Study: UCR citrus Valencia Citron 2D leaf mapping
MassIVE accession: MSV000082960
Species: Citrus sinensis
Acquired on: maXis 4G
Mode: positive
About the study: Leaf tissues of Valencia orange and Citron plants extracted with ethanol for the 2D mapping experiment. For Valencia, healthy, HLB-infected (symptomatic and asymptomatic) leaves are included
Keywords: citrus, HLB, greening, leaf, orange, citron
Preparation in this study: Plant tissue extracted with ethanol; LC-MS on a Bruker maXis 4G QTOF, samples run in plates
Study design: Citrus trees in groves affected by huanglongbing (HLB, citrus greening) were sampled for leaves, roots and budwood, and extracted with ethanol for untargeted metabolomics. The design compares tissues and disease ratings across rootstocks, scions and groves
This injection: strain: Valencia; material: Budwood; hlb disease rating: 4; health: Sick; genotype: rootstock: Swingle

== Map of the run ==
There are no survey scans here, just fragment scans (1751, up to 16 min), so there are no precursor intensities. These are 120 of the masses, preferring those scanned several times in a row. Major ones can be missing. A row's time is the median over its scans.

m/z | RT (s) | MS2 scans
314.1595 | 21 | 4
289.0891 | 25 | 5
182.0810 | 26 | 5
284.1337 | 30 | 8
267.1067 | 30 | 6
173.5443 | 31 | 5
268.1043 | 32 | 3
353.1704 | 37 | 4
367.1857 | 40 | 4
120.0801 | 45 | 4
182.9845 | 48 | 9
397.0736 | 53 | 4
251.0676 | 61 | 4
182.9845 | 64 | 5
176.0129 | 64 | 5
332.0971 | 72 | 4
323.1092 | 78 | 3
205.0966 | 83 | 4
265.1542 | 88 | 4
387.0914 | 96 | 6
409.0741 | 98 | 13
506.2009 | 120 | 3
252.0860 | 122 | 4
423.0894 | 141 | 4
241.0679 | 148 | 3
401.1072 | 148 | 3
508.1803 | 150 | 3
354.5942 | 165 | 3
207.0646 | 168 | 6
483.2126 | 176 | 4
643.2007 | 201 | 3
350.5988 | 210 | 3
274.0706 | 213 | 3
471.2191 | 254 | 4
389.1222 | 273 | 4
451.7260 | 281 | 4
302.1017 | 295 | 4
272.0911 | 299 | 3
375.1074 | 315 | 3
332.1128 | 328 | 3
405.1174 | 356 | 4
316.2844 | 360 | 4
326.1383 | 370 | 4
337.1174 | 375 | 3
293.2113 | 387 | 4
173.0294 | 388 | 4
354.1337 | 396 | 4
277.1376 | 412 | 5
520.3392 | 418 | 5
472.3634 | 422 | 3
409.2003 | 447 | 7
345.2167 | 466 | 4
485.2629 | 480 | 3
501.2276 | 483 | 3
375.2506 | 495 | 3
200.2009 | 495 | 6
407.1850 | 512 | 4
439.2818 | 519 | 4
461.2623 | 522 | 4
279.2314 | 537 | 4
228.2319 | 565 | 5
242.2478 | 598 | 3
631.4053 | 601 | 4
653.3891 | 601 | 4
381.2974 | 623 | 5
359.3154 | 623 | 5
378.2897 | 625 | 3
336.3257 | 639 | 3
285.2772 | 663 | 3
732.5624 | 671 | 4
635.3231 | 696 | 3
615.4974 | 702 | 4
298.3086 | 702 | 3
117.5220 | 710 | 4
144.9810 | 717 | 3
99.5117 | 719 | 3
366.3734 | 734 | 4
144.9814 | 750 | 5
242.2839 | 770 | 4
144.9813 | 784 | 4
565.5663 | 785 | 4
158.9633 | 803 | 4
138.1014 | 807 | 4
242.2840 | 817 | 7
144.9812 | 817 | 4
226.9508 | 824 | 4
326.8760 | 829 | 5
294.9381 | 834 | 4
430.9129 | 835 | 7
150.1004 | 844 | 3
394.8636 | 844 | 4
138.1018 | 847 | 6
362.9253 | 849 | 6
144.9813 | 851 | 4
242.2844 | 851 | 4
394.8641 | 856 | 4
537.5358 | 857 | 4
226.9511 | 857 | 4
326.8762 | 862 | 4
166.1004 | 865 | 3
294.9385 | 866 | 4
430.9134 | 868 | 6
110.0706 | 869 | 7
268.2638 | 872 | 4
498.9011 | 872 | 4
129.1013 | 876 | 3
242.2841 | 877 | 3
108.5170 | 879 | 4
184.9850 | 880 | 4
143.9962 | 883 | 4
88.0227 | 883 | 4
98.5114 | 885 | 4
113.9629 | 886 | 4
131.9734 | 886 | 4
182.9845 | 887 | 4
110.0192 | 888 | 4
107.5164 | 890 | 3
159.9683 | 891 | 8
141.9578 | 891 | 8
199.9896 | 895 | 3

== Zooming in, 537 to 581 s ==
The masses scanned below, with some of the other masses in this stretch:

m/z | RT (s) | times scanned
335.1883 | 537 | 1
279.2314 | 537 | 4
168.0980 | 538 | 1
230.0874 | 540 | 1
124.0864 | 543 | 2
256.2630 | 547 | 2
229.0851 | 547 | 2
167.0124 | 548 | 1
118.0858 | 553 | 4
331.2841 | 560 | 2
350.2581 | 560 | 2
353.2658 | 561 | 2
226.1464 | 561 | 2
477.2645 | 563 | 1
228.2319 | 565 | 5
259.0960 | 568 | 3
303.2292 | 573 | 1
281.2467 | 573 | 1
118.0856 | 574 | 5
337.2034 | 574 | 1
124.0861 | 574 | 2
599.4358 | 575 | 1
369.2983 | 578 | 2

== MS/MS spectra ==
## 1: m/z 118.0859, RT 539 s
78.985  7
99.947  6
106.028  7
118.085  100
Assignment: Best ion formula, uncertain: C5H12NO2+.

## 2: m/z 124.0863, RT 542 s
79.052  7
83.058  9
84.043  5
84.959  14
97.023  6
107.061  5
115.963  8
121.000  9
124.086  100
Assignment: Best ion formula, uncertain: C6H10N3+. A better scan would help confirm this.

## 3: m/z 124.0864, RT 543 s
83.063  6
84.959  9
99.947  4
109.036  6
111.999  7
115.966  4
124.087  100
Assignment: Best ion formula, uncertain: C6H10N3+.

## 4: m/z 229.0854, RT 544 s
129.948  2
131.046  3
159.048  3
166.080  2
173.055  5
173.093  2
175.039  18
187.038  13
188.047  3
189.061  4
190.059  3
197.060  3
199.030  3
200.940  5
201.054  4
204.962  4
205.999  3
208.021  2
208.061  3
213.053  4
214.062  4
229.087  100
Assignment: Ion C14H13O3+, likely [M+H]+ of C14H12O3; structure open. Estimated probability 0.82.
Fragment ions: 175.039 C10H7O3+ loss of C4H6; 187.038 C11H7O3+ loss of C3H6; 197.060 C13H9O2+ loss of CH4O; 201.054 C12H9O3+ loss of C2H4; 213.053 C13H9O3+ loss of CH4; 229.087 C14H13O3+ precursor

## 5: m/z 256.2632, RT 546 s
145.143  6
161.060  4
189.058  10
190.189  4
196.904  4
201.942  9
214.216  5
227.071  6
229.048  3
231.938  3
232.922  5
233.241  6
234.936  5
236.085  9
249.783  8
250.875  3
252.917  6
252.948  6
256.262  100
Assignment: Best ion formula, uncertain: C16H34NO+. A better scan would help confirm this.

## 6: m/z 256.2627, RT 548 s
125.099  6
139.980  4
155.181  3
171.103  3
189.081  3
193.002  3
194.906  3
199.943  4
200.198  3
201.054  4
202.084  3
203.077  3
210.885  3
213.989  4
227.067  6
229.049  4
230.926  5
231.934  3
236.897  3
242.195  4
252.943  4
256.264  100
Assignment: Best ion formula, uncertain: C16H34NO+. A better scan would help confirm this.

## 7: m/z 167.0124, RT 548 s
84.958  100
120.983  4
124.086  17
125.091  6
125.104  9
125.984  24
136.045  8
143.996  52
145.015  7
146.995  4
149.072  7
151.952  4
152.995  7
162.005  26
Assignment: Likely inorganic or metal-containing ion. Estimated probability 0.80.

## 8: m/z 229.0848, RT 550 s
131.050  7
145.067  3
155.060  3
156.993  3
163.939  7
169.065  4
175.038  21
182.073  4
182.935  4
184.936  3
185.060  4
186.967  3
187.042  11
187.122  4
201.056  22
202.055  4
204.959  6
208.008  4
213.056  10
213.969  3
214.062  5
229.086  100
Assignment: Best ion formula, uncertain: C14H13O3+.

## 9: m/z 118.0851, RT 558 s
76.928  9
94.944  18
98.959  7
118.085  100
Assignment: Ion formula C5H12NO2+; adduct and structure open. A better scan would help confirm this.

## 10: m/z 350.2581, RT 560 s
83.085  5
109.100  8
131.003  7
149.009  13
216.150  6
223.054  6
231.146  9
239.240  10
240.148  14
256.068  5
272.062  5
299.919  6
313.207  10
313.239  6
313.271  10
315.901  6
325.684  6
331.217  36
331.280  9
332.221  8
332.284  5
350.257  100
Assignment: Low-mass fragments fit 83.085 C6H11+.

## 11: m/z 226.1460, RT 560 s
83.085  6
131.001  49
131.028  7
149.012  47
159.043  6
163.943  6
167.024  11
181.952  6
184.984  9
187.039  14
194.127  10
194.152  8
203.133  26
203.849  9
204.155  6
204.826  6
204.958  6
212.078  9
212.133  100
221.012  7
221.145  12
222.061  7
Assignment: Not annotated.

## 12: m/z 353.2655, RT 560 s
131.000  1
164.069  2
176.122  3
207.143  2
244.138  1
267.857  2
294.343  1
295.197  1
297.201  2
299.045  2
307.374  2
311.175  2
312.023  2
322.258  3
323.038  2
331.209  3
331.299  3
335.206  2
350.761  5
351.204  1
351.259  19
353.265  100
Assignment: Ion formula C19H38NaO4+; adduct and structure open. Another ion of the same compound would help confirm this.

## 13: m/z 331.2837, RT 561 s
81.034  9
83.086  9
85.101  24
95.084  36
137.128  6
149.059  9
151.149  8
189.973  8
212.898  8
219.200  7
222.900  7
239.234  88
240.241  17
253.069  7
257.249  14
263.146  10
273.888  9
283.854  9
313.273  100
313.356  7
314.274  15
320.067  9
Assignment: Ion C19H39O4+, likely [M+H]+ of C19H38O4; structure open.

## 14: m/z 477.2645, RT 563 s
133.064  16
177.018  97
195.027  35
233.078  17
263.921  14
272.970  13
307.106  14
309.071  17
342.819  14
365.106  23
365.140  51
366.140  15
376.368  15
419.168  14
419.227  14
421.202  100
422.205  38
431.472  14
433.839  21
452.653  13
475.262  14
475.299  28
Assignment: Best ion formula, uncertain: C30H37O5+. Much of the strong signal is not assigned to this ion.

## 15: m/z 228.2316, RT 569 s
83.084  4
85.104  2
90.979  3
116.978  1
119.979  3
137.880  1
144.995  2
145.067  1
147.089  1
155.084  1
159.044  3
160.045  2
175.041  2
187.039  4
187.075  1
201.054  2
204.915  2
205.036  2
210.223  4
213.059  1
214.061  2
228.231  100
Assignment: Best ion formula, uncertain: C14H30NO+.

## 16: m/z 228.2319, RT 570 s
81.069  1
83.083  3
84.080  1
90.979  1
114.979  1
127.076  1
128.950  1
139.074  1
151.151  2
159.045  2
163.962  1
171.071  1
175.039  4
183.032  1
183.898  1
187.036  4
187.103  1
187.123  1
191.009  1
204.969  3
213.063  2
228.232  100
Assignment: Best ion formula, uncertain: C14H30NO+. A better scan would help confirm this.

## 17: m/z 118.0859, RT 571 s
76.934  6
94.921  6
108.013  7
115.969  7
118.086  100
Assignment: Best ion formula, uncertain: C5H12NO2+.

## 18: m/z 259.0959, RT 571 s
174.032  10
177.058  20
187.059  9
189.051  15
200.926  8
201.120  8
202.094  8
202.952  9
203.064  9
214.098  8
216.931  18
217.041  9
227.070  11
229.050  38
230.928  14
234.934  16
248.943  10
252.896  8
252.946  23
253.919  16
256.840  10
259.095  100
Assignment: Best ion formula, uncertain: C15H15O4+.

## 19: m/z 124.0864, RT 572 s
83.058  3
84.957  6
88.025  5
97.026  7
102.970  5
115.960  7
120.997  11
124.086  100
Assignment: Ion formula C6H10N3+; adduct and structure open. A better scan would help confirm this.

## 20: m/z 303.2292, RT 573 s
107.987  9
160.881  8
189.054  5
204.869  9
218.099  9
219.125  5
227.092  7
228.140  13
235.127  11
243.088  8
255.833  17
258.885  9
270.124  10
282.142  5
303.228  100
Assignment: Ion formula C18H32NaO2+; adduct and structure open. Another ion of the same compound would help confirm this.

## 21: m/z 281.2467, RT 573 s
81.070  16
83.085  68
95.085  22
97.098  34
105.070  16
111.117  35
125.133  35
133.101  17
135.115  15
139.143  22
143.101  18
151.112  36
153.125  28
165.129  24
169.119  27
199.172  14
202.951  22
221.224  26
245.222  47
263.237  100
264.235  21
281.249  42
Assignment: Ion formula C18H33O2+; adduct and structure open.

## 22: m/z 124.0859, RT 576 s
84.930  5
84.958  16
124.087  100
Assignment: Ion formula C6H10N3+; adduct and structure open. A better scan would help confirm this.

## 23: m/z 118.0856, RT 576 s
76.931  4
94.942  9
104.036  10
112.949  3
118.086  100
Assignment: Best ion formula, uncertain: C5H12NO2+. A better scan would help confirm this.

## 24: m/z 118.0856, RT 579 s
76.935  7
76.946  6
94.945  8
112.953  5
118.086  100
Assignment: Best ion formula, uncertain: C5H12NO2+.

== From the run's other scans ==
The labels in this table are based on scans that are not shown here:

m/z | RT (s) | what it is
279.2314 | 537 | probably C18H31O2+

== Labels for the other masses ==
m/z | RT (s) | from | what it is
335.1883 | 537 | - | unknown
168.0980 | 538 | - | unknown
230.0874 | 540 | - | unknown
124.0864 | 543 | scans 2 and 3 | tentatively C6H10N3+
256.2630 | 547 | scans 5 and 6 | tentatively C16H34NO+
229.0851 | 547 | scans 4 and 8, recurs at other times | probably C14H12O3 [M+H]+ (perhaps background, or a peak's tail)
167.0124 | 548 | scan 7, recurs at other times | probably an inorganic or metal-containing ion (perhaps background, or a peak's tail)
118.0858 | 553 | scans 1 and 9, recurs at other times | tentatively C5H12NO2+ (perhaps background, or a peak's tail)
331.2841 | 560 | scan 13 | probably C19H38O4 [M+H]+
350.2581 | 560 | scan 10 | unknown
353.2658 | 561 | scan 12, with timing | probably [M+Na]+ of the molecule that gives 331.2841 (C19H38O4)
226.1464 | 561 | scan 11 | unknown
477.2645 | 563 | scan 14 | tentatively C30H37O5+ (the spectrum may be mixed)
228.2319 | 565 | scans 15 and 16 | tentatively C14H30NO+
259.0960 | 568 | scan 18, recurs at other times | tentatively C15H15O4+ (perhaps background, or a peak's tail)
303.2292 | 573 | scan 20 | probably C18H32NaO2+
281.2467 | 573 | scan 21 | probably C18H33O2+
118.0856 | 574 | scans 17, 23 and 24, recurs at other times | tentatively C5H12NO2+ (perhaps background, or a peak's tail)
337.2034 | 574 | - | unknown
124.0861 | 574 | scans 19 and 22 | probably C6H10N3+
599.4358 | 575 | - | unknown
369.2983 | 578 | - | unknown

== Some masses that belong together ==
- At 560 s, 2 masses probably come from one molecule, C19H38O4: 331.2841 [M+H]+ and 353.2658 [M+Na]+.